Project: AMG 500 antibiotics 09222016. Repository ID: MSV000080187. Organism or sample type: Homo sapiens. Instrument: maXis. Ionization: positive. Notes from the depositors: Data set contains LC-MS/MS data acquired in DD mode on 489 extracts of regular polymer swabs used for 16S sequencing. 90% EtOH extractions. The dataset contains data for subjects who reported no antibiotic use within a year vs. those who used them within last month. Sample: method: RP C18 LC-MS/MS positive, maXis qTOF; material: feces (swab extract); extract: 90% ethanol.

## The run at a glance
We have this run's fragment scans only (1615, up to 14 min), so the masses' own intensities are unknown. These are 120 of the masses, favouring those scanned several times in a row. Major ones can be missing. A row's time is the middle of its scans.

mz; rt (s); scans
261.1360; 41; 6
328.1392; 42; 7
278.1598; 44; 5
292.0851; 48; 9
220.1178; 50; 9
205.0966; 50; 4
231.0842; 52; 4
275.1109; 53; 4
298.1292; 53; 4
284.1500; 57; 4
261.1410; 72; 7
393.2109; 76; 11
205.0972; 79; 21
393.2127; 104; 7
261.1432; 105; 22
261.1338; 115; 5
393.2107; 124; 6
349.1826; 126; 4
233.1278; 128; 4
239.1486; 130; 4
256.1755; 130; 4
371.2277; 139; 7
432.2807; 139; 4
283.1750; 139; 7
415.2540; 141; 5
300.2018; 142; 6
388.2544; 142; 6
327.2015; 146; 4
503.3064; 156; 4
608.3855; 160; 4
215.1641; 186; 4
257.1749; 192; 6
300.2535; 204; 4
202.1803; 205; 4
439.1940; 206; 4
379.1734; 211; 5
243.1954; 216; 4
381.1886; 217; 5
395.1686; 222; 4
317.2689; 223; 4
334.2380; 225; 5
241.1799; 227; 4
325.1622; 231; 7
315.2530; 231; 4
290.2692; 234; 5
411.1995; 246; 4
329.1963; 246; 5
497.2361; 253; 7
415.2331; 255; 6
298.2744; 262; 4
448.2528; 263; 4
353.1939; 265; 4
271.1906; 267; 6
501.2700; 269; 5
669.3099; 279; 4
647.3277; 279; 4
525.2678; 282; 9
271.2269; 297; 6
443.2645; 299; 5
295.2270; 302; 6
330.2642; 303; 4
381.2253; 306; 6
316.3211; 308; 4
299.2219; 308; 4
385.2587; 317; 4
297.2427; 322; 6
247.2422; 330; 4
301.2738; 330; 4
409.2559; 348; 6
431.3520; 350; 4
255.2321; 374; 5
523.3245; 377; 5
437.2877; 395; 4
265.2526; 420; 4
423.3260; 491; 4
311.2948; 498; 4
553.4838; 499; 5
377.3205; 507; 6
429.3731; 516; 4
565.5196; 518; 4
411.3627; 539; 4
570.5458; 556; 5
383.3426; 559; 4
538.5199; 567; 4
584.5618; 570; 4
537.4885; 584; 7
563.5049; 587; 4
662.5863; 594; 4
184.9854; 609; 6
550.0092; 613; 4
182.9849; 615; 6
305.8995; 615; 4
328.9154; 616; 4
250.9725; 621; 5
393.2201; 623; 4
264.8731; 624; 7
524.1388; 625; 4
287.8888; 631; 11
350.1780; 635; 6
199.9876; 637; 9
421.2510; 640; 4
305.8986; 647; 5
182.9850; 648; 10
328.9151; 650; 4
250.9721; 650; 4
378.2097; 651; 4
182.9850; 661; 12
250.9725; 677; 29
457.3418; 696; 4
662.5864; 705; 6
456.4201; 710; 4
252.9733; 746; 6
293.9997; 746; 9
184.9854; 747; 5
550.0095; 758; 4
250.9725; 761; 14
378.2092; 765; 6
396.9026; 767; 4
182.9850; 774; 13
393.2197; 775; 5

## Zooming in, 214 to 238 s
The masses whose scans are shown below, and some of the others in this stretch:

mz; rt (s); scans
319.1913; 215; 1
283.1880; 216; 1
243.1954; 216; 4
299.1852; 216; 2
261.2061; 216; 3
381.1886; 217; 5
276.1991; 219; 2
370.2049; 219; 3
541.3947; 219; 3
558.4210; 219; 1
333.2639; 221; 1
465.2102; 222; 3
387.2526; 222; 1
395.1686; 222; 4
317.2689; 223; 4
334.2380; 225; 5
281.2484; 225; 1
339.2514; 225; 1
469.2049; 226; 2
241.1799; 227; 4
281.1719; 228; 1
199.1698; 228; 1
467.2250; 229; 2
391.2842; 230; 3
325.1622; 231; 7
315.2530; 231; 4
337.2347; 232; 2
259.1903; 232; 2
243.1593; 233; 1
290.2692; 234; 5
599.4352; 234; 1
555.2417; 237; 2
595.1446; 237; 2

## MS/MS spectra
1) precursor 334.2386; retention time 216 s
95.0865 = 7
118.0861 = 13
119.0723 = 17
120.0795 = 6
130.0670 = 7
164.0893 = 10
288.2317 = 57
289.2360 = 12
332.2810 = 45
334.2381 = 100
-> Ion formula probably C20H32NO3+.
Annotated peaks: 334.2381 precursor | 288.2317 C19H30NO+ (loss of CH2O2) | 120.0795 C8H10N+ | 119.0723 C8H9N+• | 118.0861 C5H12NO2+

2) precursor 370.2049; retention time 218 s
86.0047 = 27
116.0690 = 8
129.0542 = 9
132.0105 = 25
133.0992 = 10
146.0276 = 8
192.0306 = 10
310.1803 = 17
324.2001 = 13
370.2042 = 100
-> Ion formula probably C19H32NO4S+. This scan alone may not settle the call.
Annotated peaks: 370.2042 precursor | 132.0105 C4H6NO2S+ | 129.0542 C6H9O3+ | 86.0047 C3H4NS+

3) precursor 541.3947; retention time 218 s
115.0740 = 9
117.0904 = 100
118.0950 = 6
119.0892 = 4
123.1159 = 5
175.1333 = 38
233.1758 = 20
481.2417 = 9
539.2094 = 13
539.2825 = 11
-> [M+H]+ of C27H56O10, probably PPG (9), CC(O)COC(C)COC(C)COC(C)COC(C)COC(C)COC(C)COC(C)COC(C)CO.
Annotated peaks: 175.1333 C9H19O3+ | 123.1159 C9H15+ | 117.0904 C6H13O2+ | 115.0740 C6H11O2+
Candidates for C27H56O10 [M+H]+, with the chance of each: PPG (9), CC(O)COC(C)COC(C)COC(C)COC(C)COC(C)COC(C)COC(C)COC(C)CO, p=85% | not listed, p=15%

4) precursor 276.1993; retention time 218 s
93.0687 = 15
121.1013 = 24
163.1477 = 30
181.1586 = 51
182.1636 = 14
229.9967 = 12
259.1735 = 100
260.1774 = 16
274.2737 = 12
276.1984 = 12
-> Unknown.

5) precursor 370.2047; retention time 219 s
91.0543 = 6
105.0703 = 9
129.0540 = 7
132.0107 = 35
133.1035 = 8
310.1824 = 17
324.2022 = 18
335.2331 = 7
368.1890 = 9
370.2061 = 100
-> Losses from the precursor: C2H4O2 to 310.1824. By mass alone: 129.0540 C6H9O3+, 91.0543 C7H7+. Possible markers: 91.0543 (benzyl or tropylium).

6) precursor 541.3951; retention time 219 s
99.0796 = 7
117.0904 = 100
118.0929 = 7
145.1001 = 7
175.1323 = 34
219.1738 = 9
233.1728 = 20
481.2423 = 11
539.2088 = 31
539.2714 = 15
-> [M+H]+ of C27H56O10, probably PPG (9), CC(O)COC(C)COC(C)COC(C)COC(C)COC(C)COC(C)COC(C)COC(C)CO.
Annotated peaks: 219.1738 C15H23O+ | 175.1323 C9H19O3+ | 145.1001 C11H13+ | 117.0904 C6H13O2+ | 99.0796 C6H11O+
Candidates for C27H56O10 [M+H]+, with the chance of each: PPG (9), CC(O)COC(C)COC(C)COC(C)COC(C)COC(C)COC(C)COC(C)COC(C)CO, p=85% | not listed, p=15%

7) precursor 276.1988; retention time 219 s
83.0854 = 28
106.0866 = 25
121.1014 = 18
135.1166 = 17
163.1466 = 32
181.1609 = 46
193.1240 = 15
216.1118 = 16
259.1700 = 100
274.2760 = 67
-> Losses from the precursor: NH3 to 259.1700. By mass alone: 83.0854 C6H11+.

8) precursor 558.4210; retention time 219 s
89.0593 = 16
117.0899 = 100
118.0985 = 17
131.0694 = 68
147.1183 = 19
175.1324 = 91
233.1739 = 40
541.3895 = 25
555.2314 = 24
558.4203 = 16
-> Elutes with scan 3, and the two masses fit one molecule, C27H56O10, as [M+H]+ there and [M+NH4]+ here. That would make the ion C27H60NO10+.
Annotated peaks: 558.4203 precursor | 233.1739 C12H25O4+ | 175.1324 C9H19O3+ | 131.0694 C6H11O3+ | 117.0899 C6H13O2+ | 89.0593 C4H9O2+
Candidates for C27H56O10 [M+NH4]+, with the chance of each: PPG (9), CC(O)COC(C)COC(C)COC(C)COC(C)COC(C)COC(C)COC(C)COC(C)CO, p=20% | not listed, p=80%

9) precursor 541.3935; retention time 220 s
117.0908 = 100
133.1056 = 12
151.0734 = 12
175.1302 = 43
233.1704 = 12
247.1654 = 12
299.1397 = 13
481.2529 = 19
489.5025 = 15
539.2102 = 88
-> [M+H]+ of C27H56O10; probably PPG (9), CC(O)COC(C)COC(C)COC(C)COC(C)COC(C)COC(C)COC(C)COC(C)CO or a near isomer. Some main peaks are unassigned, so the spectrum may be mixed.

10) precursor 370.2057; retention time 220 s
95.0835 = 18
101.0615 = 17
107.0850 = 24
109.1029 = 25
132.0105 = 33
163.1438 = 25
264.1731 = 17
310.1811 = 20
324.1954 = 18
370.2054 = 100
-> Ion formula probably C19H32NO4S+. This scan alone may not settle the call.

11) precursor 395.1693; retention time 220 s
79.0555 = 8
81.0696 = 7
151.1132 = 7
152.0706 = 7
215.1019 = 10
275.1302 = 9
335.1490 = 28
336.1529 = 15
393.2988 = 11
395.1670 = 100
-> Ion formula probably C18H28NaO8+. This scan alone may not settle the call.

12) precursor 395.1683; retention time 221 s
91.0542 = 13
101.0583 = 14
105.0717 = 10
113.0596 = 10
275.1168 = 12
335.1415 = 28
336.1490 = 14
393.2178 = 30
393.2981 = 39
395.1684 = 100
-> Ion formula probably C18H28NaO8+. This scan alone may not settle the call.

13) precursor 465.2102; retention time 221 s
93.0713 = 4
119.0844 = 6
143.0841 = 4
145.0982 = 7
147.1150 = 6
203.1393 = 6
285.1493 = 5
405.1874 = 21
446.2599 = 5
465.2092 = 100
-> Ion formula probably C22H34NaO9+.
Annotated peaks: 465.2092 precursor | 405.1874 C20H30NaO7+ (loss of C2H4O2) | 203.1393 C12H20NaO+ | 143.0841 C11H11+ | 119.0844 C9H11+

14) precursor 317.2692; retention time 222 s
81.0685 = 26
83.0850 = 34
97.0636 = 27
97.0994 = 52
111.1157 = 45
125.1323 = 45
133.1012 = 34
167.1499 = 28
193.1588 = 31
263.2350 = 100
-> Ion formula probably C18H37O4+.

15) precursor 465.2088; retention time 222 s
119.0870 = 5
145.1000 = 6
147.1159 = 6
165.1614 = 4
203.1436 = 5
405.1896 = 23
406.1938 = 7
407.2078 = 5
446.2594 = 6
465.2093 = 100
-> Ion formula probably C22H34NaO9+. This scan alone may not settle the call.

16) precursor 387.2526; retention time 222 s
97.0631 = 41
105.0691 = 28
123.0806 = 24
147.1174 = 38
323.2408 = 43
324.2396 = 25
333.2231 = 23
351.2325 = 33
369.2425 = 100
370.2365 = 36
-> By mass alone: 123.0806 C8H11O+, 105.0691 C8H9+.

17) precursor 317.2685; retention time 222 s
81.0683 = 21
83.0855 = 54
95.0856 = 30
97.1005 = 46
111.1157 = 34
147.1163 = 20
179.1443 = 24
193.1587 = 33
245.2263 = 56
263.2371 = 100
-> Likely formula C18H36O4 ([M+H]+, ion C18H37O4+).

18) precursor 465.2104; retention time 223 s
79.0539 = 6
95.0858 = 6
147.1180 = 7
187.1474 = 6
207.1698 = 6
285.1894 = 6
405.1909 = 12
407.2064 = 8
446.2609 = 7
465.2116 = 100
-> By mass alone: 95.0858 C7H11+, 79.0539 C6H7+.

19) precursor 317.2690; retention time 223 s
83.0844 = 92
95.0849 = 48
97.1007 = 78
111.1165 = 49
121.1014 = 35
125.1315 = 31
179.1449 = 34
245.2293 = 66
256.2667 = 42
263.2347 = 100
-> Ion formula probably C18H37O4+. This scan alone may not settle the call.

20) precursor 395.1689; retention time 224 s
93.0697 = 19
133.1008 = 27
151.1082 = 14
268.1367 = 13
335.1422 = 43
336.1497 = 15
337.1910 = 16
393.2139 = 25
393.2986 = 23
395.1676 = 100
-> Ion formula probably C18H28NaO8+. This scan alone may not settle the call.

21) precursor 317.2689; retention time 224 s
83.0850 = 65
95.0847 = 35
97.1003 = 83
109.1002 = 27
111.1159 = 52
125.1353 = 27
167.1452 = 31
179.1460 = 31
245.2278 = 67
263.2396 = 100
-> Ion formula C18H37O4+; adduct and structure open. This scan alone may not settle the call.

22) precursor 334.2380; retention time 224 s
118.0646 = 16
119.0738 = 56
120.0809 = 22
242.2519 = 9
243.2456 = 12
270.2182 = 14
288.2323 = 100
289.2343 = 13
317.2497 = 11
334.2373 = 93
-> Likely formula C20H31NO3 ([M+H]+, ion C20H32NO3+).

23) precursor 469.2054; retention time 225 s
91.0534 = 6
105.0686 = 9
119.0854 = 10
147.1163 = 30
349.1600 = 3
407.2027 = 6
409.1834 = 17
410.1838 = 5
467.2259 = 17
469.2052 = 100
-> Likely formula C21H34O10 ([M+Na]+, ion C21H34NaO10+). This scan alone may not settle the call.
Annotated peaks: 469.2052 precursor | 409.1834 C21H29O8+ | 407.2027 C20H32NaO7+ (loss of CH2O3) | 349.1600 C17H26NaO6+ | 147.1163 C11H15+ | 119.0854 C9H11+ | 105.0686 C8H9+ | 91.0534 C7H7+

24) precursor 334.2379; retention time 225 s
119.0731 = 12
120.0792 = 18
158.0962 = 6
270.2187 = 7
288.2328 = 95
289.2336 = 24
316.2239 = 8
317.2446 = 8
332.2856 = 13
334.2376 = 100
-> Likely formula C20H31NO3 ([M+H]+, ion C20H32NO3+).

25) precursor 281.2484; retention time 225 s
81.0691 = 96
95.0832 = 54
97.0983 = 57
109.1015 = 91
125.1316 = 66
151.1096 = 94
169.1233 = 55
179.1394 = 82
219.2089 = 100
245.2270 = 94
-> Ion formula probably C18H33O2+.

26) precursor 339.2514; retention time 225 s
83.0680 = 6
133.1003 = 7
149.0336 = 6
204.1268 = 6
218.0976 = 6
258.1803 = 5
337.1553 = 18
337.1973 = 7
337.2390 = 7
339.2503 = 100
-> Comes out with scan 17, and the two masses fit one molecule, C18H36O4, as [M+H]+ there and [M+Na]+ here. The ion is then C18H36NaO4+.

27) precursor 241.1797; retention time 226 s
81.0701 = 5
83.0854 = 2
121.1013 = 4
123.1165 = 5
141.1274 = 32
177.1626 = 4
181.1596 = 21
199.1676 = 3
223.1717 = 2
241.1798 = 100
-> Likely formula C14H24O3 ([M+H]+, ion C14H25O3+).
Annotated peaks: 241.1798 precursor | 177.1626 C13H21+ (loss of CH2O2 + H2O) | 141.1274 C9H17O+ | 123.1165 C9H15+ | 121.1013 C9H13+ | 83.0854 C6H11+ | 81.0701 C6H9+
Candidates for C14H24O3 [M+H]+, with the chance of each: CCCCCCCCC(=O)CC1CCC(=O)O1 (in silico), p=19% | not listed, p=81%

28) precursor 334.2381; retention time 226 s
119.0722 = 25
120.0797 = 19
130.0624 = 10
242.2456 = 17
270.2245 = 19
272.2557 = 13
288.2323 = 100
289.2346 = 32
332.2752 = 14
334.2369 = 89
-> Ion formula C20H32NO3+; adduct and structure open.

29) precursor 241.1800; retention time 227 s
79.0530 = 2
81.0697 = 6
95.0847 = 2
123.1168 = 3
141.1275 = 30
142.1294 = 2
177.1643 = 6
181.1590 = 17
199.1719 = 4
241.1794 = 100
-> Ion formula probably C14H25O3+. This scan alone may not settle the call.
Annotated peaks: 241.1794 precursor | 181.1590 C12H21O+ (loss of C2H4O2) | 141.1275 C9H17O+ | 123.1168 C9H15+ | 95.0847 C7H11+ | 81.0697 C6H9+ | 79.0530 C6H7+

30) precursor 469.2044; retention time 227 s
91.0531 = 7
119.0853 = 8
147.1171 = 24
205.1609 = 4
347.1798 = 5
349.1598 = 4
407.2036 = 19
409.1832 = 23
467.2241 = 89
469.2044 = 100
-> Ion formula C21H34NaO10+; adduct and structure open. This scan alone may not settle the call.

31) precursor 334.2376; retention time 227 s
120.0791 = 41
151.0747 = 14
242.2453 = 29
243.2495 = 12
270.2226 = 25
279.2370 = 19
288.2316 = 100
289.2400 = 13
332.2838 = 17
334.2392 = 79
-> Losses from the precursor: CH2O2 to 288.2316.

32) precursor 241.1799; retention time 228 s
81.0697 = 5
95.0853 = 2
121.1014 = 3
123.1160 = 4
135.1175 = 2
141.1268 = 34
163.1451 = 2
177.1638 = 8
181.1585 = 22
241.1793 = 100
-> Ion formula C14H25O3+; adduct and structure open.
Annotated peaks: 241.1793 precursor | 181.1585 C12H21O+ (loss of C2H4O2) | 177.1638 C13H21+ (loss of CH2O2 + H2O) | 141.1268 C9H17O+ | 123.1160 C9H15+ | 121.1014 C9H13+ | 95.0853 C7H11+ | 81.0697 C6H9+

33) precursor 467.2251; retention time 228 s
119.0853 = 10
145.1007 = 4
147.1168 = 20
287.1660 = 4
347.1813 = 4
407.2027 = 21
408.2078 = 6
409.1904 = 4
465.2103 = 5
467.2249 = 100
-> Ion formula probably C22H36NaO9+. This scan alone may not settle the call.
Annotated peaks: 467.2249 precursor | 407.2027 C20H32NaO7+ (loss of C2H4O2) | 347.1813 C18H28NaO5+ | 147.1168 C11H15+ | 145.1007 C11H13+ | 119.0853 C9H11+

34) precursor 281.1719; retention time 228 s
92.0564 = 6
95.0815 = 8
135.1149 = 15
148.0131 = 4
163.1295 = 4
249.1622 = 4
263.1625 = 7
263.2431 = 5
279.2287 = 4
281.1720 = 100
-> Ion formula probably C14H26NaO4+. This ion alone may not settle the call.

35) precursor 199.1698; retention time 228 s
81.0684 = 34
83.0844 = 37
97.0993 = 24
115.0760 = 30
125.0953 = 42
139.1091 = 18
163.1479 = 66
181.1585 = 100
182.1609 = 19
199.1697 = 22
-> Ion formula C12H23O2+; adduct and structure open. Possibly formed in the source.
Annotated peaks: 199.1697 precursor | 181.1585 C12H21O+ (loss of H2O) | 163.1479 C12H19+ (loss of 2 H2O) | 125.0953 C8H13O+ (loss of C4H10O) | 115.0760 C6H11O2+ (loss of C6H12) | 83.0844 C6H11+

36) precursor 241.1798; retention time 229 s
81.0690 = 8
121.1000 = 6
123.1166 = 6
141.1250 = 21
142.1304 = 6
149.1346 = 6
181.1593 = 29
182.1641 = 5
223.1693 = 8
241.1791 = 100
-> Ion formula C14H25O3+; adduct and structure open. This ion alone may not settle the call.

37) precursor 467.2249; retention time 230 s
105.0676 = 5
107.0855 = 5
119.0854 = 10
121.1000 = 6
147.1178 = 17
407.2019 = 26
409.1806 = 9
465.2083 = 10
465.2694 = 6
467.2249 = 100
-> Ion formula probably C22H36NaO9+.
Annotated peaks: 467.2249 precursor | 409.1806 C19H30NaO8+ (loss of C3H6O) | 407.2019 C20H32NaO7+ (loss of C2H4O2) | 121.1000 C9H13+ | 119.0854 C9H11+ | 107.0855 C8H11+

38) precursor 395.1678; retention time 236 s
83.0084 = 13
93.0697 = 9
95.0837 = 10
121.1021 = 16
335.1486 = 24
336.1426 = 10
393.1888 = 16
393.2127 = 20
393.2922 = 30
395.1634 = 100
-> By mass alone: 93.0697 C7H9+.

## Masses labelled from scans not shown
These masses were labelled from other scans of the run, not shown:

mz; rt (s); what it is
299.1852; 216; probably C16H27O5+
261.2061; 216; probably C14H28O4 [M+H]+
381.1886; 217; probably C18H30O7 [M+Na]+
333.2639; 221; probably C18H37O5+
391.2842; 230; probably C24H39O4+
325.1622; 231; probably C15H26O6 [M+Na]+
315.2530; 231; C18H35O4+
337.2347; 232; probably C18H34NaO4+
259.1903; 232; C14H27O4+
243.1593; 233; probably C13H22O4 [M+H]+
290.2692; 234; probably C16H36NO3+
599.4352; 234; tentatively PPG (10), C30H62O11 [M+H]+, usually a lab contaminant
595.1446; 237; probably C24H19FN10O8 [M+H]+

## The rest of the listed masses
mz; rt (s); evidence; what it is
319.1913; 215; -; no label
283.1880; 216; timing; probably [M+Na]+ of the molecule that gives 261.2061 (C14H28O4)
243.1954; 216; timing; probably [M+H-H2O]+ of the molecule that gives 261.2061 (C14H28O4)
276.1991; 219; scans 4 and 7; no label
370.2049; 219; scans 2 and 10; tentatively C19H32NO4S+
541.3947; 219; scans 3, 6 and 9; likely PPG (9), C27H56O10 [M+H]+, usually a lab contaminant
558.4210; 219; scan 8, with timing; probably [M+NH4]+ of the molecule that gives 541.3947 (likely PPG (9)), usually a lab contaminant
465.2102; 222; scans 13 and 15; tentatively C22H34NaO9+
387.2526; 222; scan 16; no label
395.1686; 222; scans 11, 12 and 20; tentatively C18H28NaO8+
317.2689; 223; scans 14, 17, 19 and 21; probably C18H36O4 [M+H]+
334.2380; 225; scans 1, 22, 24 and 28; probably C20H31NO3 [M+H]+
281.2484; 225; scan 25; tentatively C18H33O2+
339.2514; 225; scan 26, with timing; probably [M+Na]+ of the molecule that gives 317.2689 (C18H36O4)
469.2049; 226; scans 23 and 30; probably C21H34O10 [M+Na]+
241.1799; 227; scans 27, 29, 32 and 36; probably C14H24O3 [M+H]+
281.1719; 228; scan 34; tentatively C14H26NaO4+
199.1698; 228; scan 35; C12H23O2+
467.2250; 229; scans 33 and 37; tentatively C22H36NaO9+
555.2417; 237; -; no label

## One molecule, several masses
- At 216 s, 3 masses probably come from one molecule, C14H28O4: 261.2061 [M+H]+, 283.1880 [M+Na]+ and 243.1954 [M+H-H2O]+.
- At 219 s, 2 masses probably come from one molecule, likely PPG (9) (C27H56O10), usually a lab contaminant: 541.3947 [M+H]+ and 558.4210 [M+NH4]+.
- At 223 s, 2 masses probably come from one molecule, C18H36O4: 317.2689 [M+H]+ and 339.2514 [M+Na]+.